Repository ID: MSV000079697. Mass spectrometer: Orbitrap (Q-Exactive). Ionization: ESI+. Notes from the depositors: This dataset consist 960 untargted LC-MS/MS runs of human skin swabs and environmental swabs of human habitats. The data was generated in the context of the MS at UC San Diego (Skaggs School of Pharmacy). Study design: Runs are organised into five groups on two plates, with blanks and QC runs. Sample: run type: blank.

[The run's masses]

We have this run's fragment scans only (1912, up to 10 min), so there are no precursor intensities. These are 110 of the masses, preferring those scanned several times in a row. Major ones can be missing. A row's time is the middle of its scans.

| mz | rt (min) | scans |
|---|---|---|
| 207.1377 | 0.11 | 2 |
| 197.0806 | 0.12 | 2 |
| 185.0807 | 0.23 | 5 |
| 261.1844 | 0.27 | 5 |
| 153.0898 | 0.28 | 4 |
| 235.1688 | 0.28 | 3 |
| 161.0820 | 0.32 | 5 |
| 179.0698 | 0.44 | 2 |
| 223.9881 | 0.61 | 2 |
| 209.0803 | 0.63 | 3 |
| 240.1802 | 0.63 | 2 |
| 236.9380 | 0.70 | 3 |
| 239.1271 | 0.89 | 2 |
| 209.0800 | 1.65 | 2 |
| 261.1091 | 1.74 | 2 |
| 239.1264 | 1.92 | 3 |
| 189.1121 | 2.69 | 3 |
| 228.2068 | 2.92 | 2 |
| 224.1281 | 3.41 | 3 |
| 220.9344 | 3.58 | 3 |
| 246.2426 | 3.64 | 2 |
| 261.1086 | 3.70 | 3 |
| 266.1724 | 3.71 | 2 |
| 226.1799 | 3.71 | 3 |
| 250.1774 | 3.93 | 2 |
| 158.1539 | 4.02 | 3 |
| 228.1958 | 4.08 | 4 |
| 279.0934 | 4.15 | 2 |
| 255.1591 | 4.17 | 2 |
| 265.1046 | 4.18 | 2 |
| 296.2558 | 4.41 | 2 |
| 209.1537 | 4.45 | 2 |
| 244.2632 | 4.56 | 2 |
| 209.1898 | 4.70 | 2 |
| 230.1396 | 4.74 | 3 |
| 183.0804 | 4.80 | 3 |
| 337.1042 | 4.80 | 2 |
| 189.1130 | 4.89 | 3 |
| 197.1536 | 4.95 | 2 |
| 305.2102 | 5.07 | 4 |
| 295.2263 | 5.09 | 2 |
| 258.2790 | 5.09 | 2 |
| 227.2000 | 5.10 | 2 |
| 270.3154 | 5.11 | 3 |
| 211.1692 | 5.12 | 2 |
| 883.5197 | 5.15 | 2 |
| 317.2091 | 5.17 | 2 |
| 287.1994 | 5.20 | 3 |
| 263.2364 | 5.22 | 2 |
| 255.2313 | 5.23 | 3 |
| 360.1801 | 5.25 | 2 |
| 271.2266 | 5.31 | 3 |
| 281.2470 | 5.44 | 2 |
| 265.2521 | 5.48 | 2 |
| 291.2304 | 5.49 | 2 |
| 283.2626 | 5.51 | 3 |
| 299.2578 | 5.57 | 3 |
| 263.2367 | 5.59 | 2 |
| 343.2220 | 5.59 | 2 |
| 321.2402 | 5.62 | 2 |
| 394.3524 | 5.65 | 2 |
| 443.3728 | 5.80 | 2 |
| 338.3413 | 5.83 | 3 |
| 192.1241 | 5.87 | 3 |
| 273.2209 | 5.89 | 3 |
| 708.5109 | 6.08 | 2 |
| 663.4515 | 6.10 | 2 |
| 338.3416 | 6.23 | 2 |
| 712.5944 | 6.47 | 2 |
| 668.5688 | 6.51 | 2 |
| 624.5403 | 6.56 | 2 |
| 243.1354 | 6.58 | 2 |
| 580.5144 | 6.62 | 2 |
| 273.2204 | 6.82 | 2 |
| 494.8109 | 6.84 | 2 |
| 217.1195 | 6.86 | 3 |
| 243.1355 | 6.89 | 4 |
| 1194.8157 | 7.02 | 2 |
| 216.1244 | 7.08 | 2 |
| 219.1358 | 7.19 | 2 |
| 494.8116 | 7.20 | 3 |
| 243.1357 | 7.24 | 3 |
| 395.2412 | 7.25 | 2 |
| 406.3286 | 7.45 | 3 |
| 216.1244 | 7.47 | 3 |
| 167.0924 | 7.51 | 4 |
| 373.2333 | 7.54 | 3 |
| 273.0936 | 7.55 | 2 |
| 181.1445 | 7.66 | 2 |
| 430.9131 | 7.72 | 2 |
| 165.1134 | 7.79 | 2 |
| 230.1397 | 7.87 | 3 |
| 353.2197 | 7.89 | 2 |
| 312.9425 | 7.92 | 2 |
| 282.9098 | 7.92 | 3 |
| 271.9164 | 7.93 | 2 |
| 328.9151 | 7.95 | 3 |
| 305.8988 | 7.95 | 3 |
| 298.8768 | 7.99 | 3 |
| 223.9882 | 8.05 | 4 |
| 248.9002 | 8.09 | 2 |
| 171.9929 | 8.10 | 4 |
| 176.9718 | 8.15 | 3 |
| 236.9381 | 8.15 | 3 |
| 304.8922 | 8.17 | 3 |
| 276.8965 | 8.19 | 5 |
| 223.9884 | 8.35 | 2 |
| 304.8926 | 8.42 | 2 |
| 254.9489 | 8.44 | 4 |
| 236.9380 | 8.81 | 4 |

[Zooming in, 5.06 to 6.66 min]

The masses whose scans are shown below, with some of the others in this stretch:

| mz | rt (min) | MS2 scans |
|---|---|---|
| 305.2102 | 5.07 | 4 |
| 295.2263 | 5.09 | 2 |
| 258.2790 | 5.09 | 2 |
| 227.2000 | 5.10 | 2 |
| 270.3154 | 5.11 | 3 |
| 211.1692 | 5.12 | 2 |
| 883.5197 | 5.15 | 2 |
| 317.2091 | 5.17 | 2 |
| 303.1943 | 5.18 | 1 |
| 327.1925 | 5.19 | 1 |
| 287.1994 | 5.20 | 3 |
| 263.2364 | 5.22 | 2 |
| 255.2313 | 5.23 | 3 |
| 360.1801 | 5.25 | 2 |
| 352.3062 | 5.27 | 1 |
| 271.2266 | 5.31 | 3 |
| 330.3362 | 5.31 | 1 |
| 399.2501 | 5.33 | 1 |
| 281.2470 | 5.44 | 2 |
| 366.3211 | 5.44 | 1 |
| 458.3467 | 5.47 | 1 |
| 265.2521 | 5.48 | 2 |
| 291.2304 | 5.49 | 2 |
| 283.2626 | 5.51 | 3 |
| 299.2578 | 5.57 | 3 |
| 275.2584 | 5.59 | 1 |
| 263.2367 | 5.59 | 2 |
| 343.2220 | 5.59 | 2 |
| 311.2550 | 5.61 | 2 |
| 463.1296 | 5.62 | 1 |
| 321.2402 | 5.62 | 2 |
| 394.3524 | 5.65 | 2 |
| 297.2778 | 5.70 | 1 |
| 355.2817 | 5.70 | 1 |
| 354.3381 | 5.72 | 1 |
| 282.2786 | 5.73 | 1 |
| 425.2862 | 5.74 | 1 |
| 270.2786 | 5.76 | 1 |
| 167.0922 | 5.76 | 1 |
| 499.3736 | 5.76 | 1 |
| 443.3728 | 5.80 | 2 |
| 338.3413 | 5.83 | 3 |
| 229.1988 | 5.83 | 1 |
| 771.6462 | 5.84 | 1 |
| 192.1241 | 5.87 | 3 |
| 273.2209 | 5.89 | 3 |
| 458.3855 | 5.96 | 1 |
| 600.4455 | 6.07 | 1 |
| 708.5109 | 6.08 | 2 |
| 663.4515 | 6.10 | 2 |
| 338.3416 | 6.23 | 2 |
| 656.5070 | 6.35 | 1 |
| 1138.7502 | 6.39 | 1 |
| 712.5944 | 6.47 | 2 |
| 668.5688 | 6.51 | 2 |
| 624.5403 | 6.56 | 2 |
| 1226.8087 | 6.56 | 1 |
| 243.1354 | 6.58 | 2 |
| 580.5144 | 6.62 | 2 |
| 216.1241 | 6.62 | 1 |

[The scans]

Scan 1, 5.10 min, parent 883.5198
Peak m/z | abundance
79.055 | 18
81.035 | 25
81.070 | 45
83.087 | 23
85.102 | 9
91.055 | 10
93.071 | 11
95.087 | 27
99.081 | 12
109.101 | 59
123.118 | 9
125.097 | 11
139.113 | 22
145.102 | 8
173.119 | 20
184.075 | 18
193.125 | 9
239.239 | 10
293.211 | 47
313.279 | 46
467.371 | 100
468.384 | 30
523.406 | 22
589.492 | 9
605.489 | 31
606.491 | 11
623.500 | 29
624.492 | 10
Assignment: By mass alone: 145.102 C11H13+, 123.118 C9H15+, 109.101 C8H13+, 81.070 C6H9+. Formula: undetermined. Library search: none.

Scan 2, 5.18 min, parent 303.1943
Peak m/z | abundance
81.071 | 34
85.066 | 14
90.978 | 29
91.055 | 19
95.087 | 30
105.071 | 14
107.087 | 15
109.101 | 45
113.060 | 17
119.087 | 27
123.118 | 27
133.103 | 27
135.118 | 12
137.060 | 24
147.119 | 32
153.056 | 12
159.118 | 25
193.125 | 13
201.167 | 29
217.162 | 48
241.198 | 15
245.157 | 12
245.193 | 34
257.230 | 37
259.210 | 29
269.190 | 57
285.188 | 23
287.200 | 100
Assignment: By mass alone: 137.060 C8H9O2+, 113.060 C6H9O2+, 109.101 C8H13+. Formula: undetermined. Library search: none.

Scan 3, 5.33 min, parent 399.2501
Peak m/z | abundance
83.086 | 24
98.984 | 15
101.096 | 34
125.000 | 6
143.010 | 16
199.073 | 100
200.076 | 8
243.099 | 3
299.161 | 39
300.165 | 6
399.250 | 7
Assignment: The ion is C18H40O7P+. Confidence 1.00.
Annotated peaks:
- 83.086 = C6H11+
- 98.984 = H4O4P+
- 101.096 = C6H13O+
- 125.000 = C2H6O4P+
- 143.010 = C2H8O5P+
- 199.073 = C6H16O5P+
- 399.250 = C18H40O7P+ (precursor)

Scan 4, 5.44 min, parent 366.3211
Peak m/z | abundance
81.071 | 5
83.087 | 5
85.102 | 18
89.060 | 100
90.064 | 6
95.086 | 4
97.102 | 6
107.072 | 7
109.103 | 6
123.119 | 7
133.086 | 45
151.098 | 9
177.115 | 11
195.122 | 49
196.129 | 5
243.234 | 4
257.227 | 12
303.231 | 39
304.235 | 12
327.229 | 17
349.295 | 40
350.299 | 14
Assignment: C19H44NO5+; most likely C19H40O5 as [M+NH4]+. No structure assigned. Confidence 0.94. Class: Organooxygen compounds.
Ranked candidates for C19H40O5 [M+NH4]+:
- 0.49 2-[2-[2-(2-undecoxyethoxy)ethoxy]ethoxy]ethanol, CCCCCCCCCCCOCCOCCOCCOCCO
- 0.51 none of these
Annotated peaks:
- 81.071 = C6H9+
- 83.087 = C6H11+
- 85.102 = C6H13+
- 195.122 = C8H19O5+
- 349.295 = C19H41O5+

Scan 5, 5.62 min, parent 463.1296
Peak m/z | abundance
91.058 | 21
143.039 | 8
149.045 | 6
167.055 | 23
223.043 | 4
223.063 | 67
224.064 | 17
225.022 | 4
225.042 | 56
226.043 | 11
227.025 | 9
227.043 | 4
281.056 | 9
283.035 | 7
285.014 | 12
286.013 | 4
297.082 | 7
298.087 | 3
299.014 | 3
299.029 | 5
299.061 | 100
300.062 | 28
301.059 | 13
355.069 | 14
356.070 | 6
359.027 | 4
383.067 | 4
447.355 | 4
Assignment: Likely siloxane background ion. Confidence 0.92.

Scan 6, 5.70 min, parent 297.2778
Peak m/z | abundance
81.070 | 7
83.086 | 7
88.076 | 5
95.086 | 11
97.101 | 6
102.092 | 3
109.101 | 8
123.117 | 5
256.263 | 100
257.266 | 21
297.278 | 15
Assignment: C19H37O2+; most likely C19H36O2 as [M+H]+. No structure assigned. Some main peaks are unassigned, so the spectrum may be mixed.

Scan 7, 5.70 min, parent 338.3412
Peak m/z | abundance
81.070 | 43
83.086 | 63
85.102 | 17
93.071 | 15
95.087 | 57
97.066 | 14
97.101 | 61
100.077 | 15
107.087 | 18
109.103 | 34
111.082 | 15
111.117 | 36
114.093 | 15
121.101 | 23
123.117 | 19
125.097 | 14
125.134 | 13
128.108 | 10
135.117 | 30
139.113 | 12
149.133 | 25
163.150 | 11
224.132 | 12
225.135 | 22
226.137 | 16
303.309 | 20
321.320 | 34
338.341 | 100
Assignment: The ion is C22H44NO+. This scan alone may not settle the call. Confidence 0.98.
Annotated peaks:
- 81.070 = C6H9+
- 83.086 = C6H11+
- 93.071 = C7H9+
- 97.101 = C7H13+
- 111.117 = C8H15+
- 114.093 = C6H12NO+
- 121.101 = C9H13+
- 123.117 = C9H15+
- 125.097 = C8H13O+
- 128.108 = C7H14NO+
- 135.117 = C10H15+
- 149.133 = C11H17+
- 338.341 = C22H44NO+ (precursor)

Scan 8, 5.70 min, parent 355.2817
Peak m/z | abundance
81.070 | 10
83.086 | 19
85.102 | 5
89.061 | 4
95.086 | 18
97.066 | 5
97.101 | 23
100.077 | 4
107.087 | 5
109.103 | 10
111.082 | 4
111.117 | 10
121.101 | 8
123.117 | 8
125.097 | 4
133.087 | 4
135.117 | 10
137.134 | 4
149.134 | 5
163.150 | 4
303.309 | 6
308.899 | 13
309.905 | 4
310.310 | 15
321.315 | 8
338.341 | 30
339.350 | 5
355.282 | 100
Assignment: Ion formula probably C19H40NaO4+. This scan alone may not settle the call.

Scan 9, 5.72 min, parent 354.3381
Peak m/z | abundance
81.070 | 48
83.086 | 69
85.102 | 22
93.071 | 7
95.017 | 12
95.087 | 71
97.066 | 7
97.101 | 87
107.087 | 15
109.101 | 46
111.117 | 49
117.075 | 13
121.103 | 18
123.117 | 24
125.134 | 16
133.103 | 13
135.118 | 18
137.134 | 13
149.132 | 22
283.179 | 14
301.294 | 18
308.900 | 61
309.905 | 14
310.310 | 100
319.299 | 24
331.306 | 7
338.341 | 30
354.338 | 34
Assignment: By mass alone: 123.117 C9H15+, 111.117 C8H15+, 109.101 C8H13+, 97.101 C7H13+, 85.102 C6H13+, 83.086 C6H11+, 81.070 C6H9+. Formula: undetermined. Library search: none.

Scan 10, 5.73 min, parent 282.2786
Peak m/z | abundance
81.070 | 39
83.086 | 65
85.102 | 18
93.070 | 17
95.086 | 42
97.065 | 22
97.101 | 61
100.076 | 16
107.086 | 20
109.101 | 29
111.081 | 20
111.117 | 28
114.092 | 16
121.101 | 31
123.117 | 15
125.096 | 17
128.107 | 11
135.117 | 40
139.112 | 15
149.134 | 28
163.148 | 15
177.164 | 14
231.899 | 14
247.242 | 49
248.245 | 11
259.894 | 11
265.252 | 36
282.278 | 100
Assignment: Tentatively the lipid FA 18:1 amide (C18H35NO, [M+H]+). Confidence 0.63.
Annotated peaks:
- 81.070 = C6H9+
- 83.086 = C6H11+
- 85.102 = C6H13+
- 93.070 = C7H9+
- 95.086 = C7H11+
- 97.065 = C6H9O+
- 97.101 = C7H13+
- 100.076 = C5H10NO+
- 107.086 = C8H11+
- 109.101 = C8H13+
- 111.081 = C7H11O+
- 111.117 = C8H15+
- 114.092 = C6H12NO+
- 121.101 = C9H13+
- 123.117 = C9H15+
- 125.096 = C8H13O+
- 128.107 = C7H14NO+
- 135.117 = C10H15+
- 139.112 = C9H15O+
- 282.278 = C18H36NO+ (precursor)

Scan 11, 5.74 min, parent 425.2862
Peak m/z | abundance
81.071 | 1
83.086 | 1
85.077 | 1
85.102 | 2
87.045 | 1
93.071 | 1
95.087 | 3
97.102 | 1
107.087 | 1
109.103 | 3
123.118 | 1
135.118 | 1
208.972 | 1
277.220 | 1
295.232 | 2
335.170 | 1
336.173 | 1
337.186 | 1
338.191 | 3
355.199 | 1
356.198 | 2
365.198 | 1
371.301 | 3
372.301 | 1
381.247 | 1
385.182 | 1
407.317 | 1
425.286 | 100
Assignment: The ion is C22H42NaO6+. This scan alone may not settle the call.

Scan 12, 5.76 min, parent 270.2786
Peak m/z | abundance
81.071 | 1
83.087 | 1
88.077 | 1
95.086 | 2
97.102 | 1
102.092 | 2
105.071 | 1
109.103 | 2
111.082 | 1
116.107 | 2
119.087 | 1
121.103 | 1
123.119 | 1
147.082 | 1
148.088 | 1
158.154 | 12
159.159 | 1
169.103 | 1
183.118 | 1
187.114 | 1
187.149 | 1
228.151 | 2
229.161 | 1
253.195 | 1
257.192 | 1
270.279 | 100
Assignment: C17H36NO+; most likely C17H35NO as [M+H]+. No structure assigned. Confidence 0.88.
Ranked candidates for C17H35NO [M+H]+:
- 0.27 N-octylnonanamide, CCCCCCCCNC(=O)CCCCCCCC
- 0.04 7-methyl-N-octyloctanamide, CCCCCCCCNC(=O)CCCCCC(C)C
- 0.69 none of these
Annotated peaks:
- 95.086 = C7H11+
- 97.102 = C7H13+
- 102.092 = C5H12NO+
- 111.082 = C7H11O+
- 116.107 = C6H14NO+
- 158.154 = C9H20NO+
- 270.279 = C17H36NO+ (precursor)

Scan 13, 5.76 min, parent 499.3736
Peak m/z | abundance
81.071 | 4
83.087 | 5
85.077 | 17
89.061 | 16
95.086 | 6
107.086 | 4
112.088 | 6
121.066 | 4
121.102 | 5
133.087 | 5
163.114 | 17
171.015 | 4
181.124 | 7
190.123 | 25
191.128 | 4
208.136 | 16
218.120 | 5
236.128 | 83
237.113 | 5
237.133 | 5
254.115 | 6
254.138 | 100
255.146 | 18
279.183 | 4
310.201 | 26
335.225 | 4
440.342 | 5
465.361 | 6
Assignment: Ion formula probably C27H51N2O6+.

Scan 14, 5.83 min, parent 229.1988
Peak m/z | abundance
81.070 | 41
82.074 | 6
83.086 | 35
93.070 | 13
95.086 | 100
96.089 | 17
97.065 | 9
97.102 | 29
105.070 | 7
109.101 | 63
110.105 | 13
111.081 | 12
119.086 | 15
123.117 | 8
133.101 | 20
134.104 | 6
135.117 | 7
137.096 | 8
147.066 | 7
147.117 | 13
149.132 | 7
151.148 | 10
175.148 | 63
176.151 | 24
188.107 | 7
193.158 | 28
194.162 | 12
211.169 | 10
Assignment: The ion is C13H26NO2+. Confidence 0.98. Class: Fatty Acyls. What was isolated is the M+1 isotope of that ion.

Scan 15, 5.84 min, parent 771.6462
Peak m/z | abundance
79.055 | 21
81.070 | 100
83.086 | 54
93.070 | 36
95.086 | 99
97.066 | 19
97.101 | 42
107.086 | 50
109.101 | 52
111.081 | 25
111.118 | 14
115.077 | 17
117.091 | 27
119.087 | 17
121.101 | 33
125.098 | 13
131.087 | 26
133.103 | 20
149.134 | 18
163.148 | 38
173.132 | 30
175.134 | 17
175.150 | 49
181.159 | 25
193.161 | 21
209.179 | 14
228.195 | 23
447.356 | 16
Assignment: Ion formula probably C47H88NaO6+.
Annotated peaks:
- 79.055 = C6H7+
- 81.070 = C6H9+
- 83.086 = C6H11+
- 93.070 = C7H9+
- 95.086 = C7H11+
- 97.066 = C6H9O+
- 97.101 = C7H13+
- 107.086 = C8H11+
- 109.101 = C8H13+
- 111.081 = C7H11O+
- 117.091 = C6H13O2+
- 121.101 = C9H13+
- 163.148 = C12H19+
- 173.132 = C13H17+
- 181.159 = C12H21O+

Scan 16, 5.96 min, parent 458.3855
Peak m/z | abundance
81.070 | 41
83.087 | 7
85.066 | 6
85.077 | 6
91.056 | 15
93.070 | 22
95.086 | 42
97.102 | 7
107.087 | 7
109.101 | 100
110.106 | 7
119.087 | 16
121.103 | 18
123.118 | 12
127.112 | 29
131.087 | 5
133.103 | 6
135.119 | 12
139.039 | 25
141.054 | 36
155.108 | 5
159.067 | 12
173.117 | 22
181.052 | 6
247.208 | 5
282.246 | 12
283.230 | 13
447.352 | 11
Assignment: By mass alone: 159.067 C8H7N4+, 139.039 C7H7O3+, 127.112 C8H15O+, 109.101 C8H13+, 95.086 C7H11+, 93.070 C7H9+, 81.070 C6H9+. Formula: undetermined. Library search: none.

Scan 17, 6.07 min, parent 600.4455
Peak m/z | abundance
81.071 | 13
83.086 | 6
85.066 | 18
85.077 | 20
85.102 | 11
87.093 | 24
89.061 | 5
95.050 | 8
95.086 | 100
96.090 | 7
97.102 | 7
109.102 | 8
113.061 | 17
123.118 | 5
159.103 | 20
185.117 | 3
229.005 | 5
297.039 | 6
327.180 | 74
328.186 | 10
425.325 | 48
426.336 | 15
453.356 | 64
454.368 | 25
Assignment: The ion is C33H62NO8+.

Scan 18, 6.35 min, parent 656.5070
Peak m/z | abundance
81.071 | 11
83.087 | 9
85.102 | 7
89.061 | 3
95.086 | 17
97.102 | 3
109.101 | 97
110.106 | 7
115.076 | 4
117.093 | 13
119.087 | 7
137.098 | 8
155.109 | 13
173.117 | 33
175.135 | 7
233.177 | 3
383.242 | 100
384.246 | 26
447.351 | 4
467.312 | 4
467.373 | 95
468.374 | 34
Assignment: The ion is C37H70NO8+.

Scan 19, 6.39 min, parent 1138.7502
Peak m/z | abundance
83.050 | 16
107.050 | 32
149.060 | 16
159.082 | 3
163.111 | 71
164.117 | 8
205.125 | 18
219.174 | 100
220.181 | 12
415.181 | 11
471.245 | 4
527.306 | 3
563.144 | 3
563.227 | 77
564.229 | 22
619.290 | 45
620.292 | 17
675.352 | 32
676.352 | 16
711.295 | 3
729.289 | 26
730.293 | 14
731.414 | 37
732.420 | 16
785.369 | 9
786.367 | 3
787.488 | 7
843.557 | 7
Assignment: Ion formula probably C69H104NO12+.

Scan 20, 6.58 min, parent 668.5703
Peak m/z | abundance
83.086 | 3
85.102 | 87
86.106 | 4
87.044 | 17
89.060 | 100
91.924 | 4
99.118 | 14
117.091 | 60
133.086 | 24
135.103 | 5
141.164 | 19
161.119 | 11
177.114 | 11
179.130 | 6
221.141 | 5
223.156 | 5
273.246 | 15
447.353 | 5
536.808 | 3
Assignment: By mass alone: 141.164 C10H21+, 133.086 C6H13O3+, 117.091 C6H13O2+, 89.060 C4H9O2+, 87.044 C4H7O2+, 85.102 C6H13+. Often a marker: 133.086 (polyethylene glycol unit), 89.060 (polyethylene glycol unit); isomers are possible. Formula: undetermined. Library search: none.

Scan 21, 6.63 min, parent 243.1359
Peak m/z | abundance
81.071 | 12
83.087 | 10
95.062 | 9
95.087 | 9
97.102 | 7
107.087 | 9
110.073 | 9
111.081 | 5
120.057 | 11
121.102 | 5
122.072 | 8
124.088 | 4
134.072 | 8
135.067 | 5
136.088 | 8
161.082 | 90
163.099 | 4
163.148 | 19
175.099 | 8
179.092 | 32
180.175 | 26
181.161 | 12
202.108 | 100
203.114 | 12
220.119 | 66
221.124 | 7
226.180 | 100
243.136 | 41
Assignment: Ion formula probably C12H15N6+. Another ion of the same compound would help confirm this. Some main peaks are unassigned, so the spectrum may be mixed.

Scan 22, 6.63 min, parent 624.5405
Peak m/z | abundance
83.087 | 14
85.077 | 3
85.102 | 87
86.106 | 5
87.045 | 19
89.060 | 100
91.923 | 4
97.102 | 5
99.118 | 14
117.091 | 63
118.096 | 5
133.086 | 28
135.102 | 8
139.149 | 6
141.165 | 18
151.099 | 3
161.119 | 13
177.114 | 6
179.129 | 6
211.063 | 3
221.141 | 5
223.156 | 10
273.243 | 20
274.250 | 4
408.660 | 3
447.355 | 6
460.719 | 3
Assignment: [M+NH4]+ of C34H70O8; a weak lead is CCCCCCCCCCOCCOCCOCCOCCOCCOCCOCCOCCCCCCCCCC or something close to it. Confidence 0.53.
Annotated peaks:
- 83.087 = C6H11+
- 85.102 = C6H13+
- 87.045 = C4H7O2+
- 97.102 = C7H13+
- 117.091 = C6H13O2+
- 135.102 = C6H15O3+
- 139.149 = C10H19+
- 179.129 = C8H19O4+
- 273.243 = C16H33O3+

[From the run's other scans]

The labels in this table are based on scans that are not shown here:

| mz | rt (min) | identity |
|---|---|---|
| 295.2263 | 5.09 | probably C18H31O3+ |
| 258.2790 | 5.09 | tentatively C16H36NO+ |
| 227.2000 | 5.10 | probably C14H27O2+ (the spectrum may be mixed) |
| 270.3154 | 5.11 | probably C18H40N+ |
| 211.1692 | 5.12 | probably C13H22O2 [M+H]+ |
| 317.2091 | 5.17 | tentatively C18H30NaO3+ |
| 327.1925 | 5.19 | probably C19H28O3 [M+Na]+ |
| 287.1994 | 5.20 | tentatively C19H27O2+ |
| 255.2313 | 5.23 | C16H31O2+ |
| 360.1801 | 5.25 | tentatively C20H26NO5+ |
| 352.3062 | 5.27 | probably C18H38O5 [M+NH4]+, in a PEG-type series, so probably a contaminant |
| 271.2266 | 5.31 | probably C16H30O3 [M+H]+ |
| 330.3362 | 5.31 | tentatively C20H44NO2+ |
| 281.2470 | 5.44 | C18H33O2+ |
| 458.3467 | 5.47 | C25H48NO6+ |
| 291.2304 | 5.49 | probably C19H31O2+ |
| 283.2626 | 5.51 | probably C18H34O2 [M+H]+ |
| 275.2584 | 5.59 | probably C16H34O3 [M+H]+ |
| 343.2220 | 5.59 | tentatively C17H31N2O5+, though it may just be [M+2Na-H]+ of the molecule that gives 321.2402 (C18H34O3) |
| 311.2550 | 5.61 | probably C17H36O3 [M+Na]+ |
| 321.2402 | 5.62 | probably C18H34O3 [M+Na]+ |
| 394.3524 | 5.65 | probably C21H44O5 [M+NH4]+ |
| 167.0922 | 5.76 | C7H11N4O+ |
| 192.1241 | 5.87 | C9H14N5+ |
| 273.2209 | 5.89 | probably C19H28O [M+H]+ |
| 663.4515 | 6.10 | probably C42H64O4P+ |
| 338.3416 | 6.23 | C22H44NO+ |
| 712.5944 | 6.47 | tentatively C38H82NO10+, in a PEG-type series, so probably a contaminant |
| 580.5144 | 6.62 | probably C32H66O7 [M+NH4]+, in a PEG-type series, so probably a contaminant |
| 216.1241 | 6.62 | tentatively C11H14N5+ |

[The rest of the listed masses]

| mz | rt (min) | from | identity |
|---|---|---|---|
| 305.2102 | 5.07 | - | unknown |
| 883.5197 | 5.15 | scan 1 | unknown |
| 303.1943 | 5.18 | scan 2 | unknown |
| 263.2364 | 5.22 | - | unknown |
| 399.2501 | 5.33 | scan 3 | C18H40O7P+ |
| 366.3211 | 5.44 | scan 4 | probably C19H40O5 [M+NH4]+, in a PEG-type series, so probably a contaminant |
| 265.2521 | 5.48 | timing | probably [M+H-H2O]+ of the molecule that gives 283.2626 (C18H34O2) |
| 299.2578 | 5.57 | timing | probably [M+H]+ of the molecule that gives 321.2402 (C18H34O3) |
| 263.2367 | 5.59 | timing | probably [M+H-2H2O]+ of the molecule that gives 321.2402 (C18H34O3) |
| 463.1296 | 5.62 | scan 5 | probably a siloxane background ion |
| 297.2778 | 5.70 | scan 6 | probably C19H36O2 [M+H]+ (the spectrum may be mixed) |
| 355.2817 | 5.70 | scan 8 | tentatively C19H40NaO4+ |
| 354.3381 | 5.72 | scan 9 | unknown |
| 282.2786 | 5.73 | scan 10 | tentatively FA 18:1 amide, C18H35NO [M+H]+, usually a lab contaminant |
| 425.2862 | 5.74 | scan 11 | probably C22H42NaO6+ |
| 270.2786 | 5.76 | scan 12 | probably C17H35NO [M+H]+ |
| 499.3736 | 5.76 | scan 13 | tentatively C27H51N2O6+ |
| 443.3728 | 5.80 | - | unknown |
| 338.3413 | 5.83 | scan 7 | probably C22H44NO+ |
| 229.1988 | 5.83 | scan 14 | perhaps an isotope peak of C13H26NO2+ |
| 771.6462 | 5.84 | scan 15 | tentatively C47H88NaO6+ |
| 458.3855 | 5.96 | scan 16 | unknown |
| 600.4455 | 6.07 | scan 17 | probably C33H62NO8+ |
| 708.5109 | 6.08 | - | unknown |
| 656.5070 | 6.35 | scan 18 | probably C37H70NO8+ |
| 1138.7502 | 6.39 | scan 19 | tentatively C69H104NO12+ |
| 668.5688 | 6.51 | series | probably a PEG-type polymer or detergent, one of a series 44.026 Da apart in neutral mass |
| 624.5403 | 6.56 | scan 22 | tentatively CCCCCCCCCCOCCOCCOCCOCCOCCOCCOCCOCCCCCCCCCC or an isomer, C34H70O8 [M+NH4]+, usually a lab contaminant |
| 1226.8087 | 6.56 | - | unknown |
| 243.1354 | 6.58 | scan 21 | tentatively C12H15N6+ (the spectrum may be mixed) |

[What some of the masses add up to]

- At 5.51 min, 2 masses probably come from one molecule, C18H34O2: 283.2626 [M+H]+ and 265.2521 [M+H-H2O]+.
- At 5.62 min, 3 masses probably come from one molecule, C18H34O3: 321.2402 [M+Na]+, 299.2578 [M+H]+ and 263.2367 [M+H-2H2O]+.